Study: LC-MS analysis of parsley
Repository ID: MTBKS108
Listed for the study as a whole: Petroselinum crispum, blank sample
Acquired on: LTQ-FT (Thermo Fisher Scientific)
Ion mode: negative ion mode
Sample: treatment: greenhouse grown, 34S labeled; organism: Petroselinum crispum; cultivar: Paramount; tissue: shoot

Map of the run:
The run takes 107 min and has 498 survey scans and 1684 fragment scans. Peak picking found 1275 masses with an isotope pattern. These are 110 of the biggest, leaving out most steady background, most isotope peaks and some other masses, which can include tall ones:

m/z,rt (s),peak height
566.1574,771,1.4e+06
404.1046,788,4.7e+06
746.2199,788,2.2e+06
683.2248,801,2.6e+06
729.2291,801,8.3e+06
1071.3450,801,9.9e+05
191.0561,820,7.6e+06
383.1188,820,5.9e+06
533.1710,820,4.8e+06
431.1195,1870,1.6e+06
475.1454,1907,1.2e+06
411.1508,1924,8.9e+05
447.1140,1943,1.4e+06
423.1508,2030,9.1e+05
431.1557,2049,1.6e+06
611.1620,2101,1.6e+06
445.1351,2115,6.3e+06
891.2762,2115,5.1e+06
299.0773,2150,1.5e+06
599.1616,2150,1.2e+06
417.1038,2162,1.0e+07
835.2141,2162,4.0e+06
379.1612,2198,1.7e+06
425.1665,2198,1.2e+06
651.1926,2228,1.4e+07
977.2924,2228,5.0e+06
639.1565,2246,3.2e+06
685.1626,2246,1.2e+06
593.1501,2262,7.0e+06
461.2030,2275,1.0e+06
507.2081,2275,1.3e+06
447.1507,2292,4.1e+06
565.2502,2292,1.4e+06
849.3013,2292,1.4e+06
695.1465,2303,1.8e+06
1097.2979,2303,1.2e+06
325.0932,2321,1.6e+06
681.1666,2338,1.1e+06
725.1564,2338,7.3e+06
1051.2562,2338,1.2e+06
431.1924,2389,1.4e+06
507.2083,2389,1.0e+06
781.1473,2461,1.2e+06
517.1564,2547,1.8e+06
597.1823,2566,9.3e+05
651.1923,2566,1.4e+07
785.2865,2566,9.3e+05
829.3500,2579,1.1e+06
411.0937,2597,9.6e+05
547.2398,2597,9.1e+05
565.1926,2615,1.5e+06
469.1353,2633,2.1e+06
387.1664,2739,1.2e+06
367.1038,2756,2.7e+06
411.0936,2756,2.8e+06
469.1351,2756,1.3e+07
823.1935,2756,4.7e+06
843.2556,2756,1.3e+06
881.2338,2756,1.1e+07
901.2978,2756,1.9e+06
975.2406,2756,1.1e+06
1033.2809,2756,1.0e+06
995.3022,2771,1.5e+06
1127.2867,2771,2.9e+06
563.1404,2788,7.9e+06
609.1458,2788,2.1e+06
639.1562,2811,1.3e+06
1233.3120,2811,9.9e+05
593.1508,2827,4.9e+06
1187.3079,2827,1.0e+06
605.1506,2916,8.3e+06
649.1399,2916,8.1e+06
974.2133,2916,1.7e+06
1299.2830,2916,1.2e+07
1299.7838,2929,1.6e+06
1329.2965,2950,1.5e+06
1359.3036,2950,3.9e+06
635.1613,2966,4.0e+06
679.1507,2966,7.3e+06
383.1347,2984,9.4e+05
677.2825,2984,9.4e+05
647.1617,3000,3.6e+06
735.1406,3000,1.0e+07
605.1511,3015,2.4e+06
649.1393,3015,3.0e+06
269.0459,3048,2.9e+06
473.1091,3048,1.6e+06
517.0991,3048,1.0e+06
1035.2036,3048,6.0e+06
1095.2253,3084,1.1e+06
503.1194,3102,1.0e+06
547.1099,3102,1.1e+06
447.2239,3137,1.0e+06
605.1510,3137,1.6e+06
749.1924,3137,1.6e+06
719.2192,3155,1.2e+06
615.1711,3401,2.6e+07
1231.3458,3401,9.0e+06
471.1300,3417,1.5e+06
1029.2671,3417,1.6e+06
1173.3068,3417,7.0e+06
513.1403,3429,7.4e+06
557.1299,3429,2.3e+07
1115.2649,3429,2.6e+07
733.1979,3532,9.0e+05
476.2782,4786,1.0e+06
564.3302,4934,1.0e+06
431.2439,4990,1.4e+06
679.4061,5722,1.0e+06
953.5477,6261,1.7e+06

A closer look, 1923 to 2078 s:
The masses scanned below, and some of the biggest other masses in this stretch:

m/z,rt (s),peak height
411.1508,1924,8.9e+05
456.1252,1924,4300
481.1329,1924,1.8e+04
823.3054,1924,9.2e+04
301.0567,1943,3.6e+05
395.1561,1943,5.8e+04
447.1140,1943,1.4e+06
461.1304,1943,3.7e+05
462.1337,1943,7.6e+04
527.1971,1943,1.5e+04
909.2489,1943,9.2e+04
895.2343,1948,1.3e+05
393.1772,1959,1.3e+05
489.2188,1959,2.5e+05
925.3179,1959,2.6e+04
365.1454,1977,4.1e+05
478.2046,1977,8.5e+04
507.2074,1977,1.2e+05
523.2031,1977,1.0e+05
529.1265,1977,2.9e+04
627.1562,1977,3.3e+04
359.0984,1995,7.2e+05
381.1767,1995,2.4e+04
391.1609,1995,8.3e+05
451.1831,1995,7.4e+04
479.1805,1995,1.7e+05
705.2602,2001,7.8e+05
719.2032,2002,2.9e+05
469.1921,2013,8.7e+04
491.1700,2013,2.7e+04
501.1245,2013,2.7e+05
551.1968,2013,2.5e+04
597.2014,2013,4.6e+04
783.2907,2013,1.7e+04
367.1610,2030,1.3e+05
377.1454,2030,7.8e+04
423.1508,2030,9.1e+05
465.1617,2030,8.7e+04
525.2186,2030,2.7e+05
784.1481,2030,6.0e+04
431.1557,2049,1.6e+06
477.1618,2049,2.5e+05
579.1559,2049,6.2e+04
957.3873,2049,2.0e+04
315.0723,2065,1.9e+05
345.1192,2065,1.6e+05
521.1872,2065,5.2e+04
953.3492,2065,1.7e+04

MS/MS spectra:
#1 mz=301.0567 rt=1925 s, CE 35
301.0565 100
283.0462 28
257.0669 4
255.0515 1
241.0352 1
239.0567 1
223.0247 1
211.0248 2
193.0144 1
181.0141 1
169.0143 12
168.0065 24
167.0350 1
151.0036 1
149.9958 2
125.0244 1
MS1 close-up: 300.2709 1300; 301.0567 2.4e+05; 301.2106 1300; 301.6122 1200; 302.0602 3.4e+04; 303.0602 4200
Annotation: Likely formula C12H14O9 ([M-H]-, ion C12H13O9-). Likely class: Organooxygen compounds.
Fragment ions: 167.0350 = C8H7O4-; 168.0065 = C7H4O5-•; 169.0143 = C7H5O5-; 181.0141 = C8H5O5-; 211.0248 = C9H7O6- loss of C3H6O3; 223.0247 = C10H7O6- loss of C2H6O3; 241.0352 = C10H9O7- loss of C2H4O2; 257.0669 = C11H13O7- loss of CO2; 283.0462 = C12H11O8- loss of H2O; 301.0565 = C12H13O9- (precursor)
Ranked candidates for C12H14O9 [M-H]-: O=C(O)c1cc(OC2OCC(O)C(O)C2O)cc(O)c1O (in silico), p=0.09; O=C(O)c1c(O)ccc(OC2OCC(O)C(O)C2O)c1O (in silico), p=0.03; other, p=0.88

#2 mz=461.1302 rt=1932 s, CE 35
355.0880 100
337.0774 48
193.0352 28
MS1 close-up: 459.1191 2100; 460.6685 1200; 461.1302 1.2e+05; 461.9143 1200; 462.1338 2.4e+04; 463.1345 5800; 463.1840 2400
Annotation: Tentative composition C19H25O13-.
Fragment ions: 193.0352 = C6H9O7-; 337.0774 = C12H17O11-; 355.0880 = C12H19O12-

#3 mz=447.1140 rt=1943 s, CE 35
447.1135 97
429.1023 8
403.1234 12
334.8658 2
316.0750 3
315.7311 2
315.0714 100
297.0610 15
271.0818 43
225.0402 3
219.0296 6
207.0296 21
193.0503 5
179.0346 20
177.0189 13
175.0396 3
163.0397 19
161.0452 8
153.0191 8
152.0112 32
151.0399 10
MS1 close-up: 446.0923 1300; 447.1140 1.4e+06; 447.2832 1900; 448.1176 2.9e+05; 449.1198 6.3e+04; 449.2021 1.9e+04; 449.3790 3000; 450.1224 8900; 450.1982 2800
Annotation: [M-H]- of C18H24O13; a weak lead is O=C(O)c1cc(OC2OC(CO)C(O)C(O)C2OC2OCC(O)(CO)C2O)ccc1O or something close to it.
Fragment ions: 151.0399 = C8H7O3-; 152.0112 = C7H4O4-•; 153.0191 = C7H5O4-; 161.0452 = C6H9O5-; 163.0397 = C9H7O3-; 177.0189 = C9H5O4-; 179.0346 = C9H7O4-; 193.0503 = C10H9O4-; 207.0296 = C10H7O5-; 219.0296 = C11H7O5-; 271.0818 = C12H15O7-; 297.0610 = C13H13O8-; 315.0714 = C13H15O9-; 403.1234 = C17H23O11- loss of CO2; 429.1023 = C18H21O12- loss of H2O; 447.1135 = C18H23O13- (precursor)
Ranked candidates for C18H24O13 [M-H]-: O=C(O)c1cc(OC2OC(CO)C(O)C(O)C2OC2OCC(O)(CO)C2O)ccc1O, p=0.34; other, p=0.66

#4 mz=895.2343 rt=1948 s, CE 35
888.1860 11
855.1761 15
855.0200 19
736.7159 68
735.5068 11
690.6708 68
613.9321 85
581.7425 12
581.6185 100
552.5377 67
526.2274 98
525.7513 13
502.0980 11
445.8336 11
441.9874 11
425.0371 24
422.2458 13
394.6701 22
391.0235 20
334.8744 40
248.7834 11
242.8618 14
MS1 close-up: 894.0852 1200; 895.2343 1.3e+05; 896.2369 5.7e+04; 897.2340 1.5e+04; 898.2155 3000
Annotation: Ion formula C36H47O26-; adduct and structure open. Another ion of the same compound would help confirm this. Some main peaks are unassigned, so the spectrum may be mixed.

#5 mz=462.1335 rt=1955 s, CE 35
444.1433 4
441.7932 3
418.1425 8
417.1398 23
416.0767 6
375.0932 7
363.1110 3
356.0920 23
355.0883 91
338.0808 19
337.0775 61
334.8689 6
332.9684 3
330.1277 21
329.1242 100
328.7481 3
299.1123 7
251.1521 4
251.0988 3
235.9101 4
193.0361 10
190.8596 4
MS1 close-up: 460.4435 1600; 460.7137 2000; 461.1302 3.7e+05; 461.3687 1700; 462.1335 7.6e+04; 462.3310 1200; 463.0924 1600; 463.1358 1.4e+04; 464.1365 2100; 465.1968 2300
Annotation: Formula candidates: C21H24N3O7S-, score 0.76. Top candidate: [M-H]- of C21H25N3O7S.

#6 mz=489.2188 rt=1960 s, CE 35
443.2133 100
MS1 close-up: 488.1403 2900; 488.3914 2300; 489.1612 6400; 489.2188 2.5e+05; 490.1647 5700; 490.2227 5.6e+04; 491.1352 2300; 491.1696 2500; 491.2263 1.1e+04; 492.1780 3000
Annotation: Ion formula C25H29N8OS-; adduct and structure open. This scan alone may not settle the call.

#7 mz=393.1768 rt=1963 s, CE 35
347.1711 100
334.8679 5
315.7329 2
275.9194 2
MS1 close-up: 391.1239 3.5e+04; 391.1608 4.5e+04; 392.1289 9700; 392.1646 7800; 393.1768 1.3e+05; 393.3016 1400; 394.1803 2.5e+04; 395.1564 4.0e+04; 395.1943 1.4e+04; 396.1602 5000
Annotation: Tentative composition C17H29O10-. This scan alone may not settle the call.
Fragment ions: 347.1711 = C16H27O8- loss of CH2O2

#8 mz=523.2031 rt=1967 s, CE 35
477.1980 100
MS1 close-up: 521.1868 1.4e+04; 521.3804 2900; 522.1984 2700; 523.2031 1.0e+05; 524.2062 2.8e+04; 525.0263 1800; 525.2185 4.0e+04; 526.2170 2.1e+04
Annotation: Ion formula C22H35O14-; adduct and structure open.
Fragment ions: 477.1980 = C21H33O12- loss of CH2O2

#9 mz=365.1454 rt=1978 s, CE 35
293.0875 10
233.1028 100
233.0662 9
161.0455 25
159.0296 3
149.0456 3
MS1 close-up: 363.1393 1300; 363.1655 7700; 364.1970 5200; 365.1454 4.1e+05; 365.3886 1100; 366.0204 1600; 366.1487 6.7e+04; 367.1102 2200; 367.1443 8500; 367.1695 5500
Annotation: Ion formula C15H25O10-; adduct and structure open.
Fragment ions: 161.0455 = C6H9O5-; 233.0662 = C9H13O7-; 233.1028 = C10H17O6-; 293.0875 = C11H17O9- loss of C4H8O

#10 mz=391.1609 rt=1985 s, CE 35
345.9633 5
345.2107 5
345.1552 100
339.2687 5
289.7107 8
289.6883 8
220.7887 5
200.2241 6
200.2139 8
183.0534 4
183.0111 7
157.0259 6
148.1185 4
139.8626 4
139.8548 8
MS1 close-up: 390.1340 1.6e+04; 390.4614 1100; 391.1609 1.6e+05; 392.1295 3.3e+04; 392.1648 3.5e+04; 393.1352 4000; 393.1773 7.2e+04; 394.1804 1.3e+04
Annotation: Tentative composition C17H27O10-.
Fragment ions: 345.1552 = C16H25O8- loss of CH2O2

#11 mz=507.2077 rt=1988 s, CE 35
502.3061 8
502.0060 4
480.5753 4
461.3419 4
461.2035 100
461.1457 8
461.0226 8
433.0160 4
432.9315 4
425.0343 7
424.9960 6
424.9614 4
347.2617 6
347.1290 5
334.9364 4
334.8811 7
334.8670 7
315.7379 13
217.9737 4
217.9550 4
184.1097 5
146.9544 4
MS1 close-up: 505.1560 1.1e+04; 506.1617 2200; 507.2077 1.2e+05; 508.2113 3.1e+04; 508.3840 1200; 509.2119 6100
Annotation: Tentative composition C22H35O13-.
Fragment ions: 461.2035 = C21H33O11- loss of CH2O2

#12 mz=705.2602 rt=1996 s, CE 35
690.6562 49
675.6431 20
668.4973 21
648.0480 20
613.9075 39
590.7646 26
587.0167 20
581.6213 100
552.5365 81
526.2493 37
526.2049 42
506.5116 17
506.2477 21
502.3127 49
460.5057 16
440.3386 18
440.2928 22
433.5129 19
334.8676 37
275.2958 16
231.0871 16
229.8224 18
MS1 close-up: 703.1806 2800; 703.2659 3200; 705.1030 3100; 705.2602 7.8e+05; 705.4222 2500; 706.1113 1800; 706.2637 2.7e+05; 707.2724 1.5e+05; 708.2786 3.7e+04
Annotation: Tentative composition C31H45O18-. This scan alone may not settle the call. Some main peaks are unassigned, so the spectrum may be mixed.

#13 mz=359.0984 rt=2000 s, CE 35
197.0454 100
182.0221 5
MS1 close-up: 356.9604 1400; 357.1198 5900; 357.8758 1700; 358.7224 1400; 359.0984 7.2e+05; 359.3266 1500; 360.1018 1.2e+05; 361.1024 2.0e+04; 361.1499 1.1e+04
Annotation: Likely formula C15H20O10 ([M-H]-, ion C15H19O10-).
Fragment ions: 197.0454 = C9H9O5-
Ranked candidates for C15H20O10 [M-H]-: 6'-Methoxypolygoacetophenoside, COc1cc(O)c(OC2OC(CO)C(O)C(O)C2O)c(O)c1C(C)=O, p=0.08; Glucosyringic acid, COc1cc(C(=O)O)cc(OC)c1OC1OC(CO)C(O)C(O)C1O, p=0.04; other, p=0.88

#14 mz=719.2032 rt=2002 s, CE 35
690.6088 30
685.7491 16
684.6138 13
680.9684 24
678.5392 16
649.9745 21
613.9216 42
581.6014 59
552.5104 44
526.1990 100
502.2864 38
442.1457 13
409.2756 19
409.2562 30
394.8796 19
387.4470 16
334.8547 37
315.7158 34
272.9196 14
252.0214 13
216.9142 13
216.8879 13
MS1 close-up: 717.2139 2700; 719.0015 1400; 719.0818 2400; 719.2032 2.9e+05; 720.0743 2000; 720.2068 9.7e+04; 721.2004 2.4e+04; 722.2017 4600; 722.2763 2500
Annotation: Ion formula C30H39O20-; adduct and structure open. Another ion of the same compound would help confirm this. Some main peaks are unassigned, so the spectrum may be mixed.

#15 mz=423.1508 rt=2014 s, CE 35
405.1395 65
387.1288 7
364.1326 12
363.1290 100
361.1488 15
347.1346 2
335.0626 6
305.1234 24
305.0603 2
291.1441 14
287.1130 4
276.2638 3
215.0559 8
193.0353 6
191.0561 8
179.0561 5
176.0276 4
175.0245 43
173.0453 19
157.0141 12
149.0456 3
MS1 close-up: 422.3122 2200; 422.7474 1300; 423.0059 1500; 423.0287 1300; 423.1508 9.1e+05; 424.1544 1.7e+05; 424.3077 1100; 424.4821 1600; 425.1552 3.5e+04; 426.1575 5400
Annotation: Ion formula C17H27O12-; adduct and structure open.
Fragment ions: 157.0141 = C6H5O5-; 173.0453 = C7H9O5-; 175.0245 = C6H7O6-; 179.0561 = C6H11O6-; 191.0561 = C7H11O6-; 193.0353 = C6H9O7-; 215.0559 = C9H11O6-; 287.1130 = C13H19O7-; 291.1441 = C13H23O7-; 305.1234 = C13H21O8-; 335.0626 = C12H15O11- loss of C5H12O; 363.1290 = C15H23O10- loss of C2H4O2; 387.1288 = C17H23O10- loss of 2 H2O; 405.1395 = C17H25O11- loss of H2O

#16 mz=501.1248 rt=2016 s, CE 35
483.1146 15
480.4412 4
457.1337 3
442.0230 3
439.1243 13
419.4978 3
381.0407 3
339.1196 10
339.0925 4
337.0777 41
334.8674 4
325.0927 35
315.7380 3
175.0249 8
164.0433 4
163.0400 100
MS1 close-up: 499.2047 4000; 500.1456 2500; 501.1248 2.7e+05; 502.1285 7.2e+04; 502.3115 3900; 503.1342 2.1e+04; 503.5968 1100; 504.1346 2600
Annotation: Ion formula C21H25O14-; adduct and structure open.
Fragment ions: 163.0400 = C9H7O3-; 175.0249 = C6H7O6-; 325.0927 = C15H17O8-; 337.0777 = C12H17O11-; 339.0925 = C12H19O11-; 439.1243 = C20H23O11- loss of CH2O3; 483.1146 = C21H23O13- loss of H2O

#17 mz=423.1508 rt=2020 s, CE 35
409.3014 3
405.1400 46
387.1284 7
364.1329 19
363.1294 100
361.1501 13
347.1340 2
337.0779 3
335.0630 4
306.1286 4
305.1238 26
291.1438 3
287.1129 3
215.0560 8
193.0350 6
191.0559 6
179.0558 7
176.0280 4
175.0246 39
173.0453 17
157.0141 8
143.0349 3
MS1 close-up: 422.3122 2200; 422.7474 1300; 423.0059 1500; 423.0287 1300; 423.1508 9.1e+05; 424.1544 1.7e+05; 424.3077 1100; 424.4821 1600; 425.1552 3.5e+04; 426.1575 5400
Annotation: Ion formula C17H27O12-; adduct and structure open.
Fragment ions: 157.0141 = C6H5O5-; 173.0453 = C7H9O5-; 175.0246 = C6H7O6-; 179.0558 = C6H11O6-; 191.0559 = C7H11O6-; 193.0350 = C6H9O7-; 215.0560 = C9H11O6-; 305.1238 = C13H21O8-; 361.1501 = C16H25O9- loss of CH2O3; 363.1294 = C15H23O10- loss of C2H4O2; 387.1284 = C17H23O10- loss of 2 H2O; 405.1400 = C17H25O11- loss of H2O

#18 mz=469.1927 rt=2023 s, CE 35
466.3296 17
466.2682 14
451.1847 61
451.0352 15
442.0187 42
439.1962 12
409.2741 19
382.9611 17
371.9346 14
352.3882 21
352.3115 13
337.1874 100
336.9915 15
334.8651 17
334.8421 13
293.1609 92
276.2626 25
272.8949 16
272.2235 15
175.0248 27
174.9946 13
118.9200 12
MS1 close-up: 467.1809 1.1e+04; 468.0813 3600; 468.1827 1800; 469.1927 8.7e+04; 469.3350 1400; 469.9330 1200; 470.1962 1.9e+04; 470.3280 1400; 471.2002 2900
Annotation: Tentative composition C19H33O13-. This scan alone may not settle the call. Some main peaks are unassigned, so the spectrum may be mixed.

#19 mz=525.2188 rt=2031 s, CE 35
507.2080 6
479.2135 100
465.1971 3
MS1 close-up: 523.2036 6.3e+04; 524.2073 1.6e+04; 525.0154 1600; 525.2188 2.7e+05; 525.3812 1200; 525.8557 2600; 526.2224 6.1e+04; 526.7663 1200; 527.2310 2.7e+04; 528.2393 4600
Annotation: Tentative composition C22H37O14-.
Fragment ions: 479.2135 = C21H35O12- loss of CH2O2; 507.2080 = C22H35O13- loss of H2O

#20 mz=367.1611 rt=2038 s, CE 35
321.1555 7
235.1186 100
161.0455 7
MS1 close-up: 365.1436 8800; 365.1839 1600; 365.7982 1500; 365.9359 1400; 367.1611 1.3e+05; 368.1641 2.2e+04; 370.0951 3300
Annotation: Ion formula C15H27O10-; adduct and structure open.
Fragment ions: 161.0455 = C6H9O5-; 235.1186 = C10H19O6-; 321.1555 = C14H25O8- loss of CH2O2

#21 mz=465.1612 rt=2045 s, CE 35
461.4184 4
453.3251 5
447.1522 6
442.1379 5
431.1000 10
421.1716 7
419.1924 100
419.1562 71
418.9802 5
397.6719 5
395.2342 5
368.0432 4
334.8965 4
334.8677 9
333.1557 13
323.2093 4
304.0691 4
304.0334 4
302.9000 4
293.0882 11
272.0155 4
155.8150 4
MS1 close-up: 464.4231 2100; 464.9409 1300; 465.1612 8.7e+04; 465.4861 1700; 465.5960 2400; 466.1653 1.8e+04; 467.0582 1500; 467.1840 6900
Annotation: Tentative composition C19H29O13-. Some main peaks are unassigned, so the spectrum may be mixed.

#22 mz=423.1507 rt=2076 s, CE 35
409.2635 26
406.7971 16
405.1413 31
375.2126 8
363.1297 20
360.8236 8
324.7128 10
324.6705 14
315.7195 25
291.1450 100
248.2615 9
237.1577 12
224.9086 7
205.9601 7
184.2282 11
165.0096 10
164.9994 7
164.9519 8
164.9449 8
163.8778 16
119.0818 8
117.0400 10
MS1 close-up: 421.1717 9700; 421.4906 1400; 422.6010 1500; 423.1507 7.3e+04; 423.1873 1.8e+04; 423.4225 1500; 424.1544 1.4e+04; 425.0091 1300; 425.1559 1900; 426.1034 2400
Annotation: Formula candidates: C18H23N4O8-, score 0.10. Losses from the precursor: H2O to 405.1413, C2H4O2 to 363.1297.

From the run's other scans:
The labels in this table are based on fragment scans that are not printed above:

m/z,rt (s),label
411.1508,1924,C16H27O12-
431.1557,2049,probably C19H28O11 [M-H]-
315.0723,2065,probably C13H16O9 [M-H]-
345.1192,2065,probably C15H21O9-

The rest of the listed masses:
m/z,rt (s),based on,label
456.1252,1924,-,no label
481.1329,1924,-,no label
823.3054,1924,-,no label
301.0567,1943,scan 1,probably C12H14O9 [M-H]-
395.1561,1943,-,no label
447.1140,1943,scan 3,"tentatively O=C(O)c1cc(OC2OC(CO)C(O)C(O)C2OC2OCC(O)(CO)C2O)ccc1O or an isomer, C18H24O13 [M-H]-"
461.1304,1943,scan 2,tentatively C19H25O13-
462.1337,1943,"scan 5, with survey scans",probably an isotope peak of 461.1304
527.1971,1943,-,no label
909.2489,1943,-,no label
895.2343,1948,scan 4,probably C36H47O26- (the spectrum may be mixed)
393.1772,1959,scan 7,tentatively C17H29O10-
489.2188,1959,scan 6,probably C25H29N8OS-
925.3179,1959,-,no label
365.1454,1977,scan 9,C15H25O10-
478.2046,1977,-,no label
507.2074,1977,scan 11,tentatively C22H35O13-
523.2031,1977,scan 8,C22H35O14-
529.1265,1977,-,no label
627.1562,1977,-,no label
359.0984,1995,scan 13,probably C15H20O10 [M-H]-
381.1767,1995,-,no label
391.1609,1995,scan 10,tentatively C17H27O10-
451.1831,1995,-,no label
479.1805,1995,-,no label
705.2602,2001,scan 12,tentatively C31H45O18- (the spectrum may be mixed)
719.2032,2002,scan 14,probably C30H39O20- (the spectrum may be mixed)
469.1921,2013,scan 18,tentatively C19H33O13- (the spectrum may be mixed)
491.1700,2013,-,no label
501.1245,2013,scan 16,C21H25O14-
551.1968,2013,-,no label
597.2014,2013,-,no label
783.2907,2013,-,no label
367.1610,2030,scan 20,C15H27O10-
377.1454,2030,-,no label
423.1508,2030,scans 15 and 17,C17H27O12-
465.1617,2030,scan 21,tentatively C19H29O13- (the spectrum may be mixed)
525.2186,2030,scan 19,tentatively C22H37O14-
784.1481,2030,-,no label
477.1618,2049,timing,probably [M+HCOO]- of the molecule that gives 431.1557 (C19H28O11)
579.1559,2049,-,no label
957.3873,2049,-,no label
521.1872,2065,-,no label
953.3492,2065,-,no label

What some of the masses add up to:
- At 2049 s, 2 masses probably come from one molecule, C19H28O11: 431.1557 [M-H]- and 477.1618 [M+HCOO]-.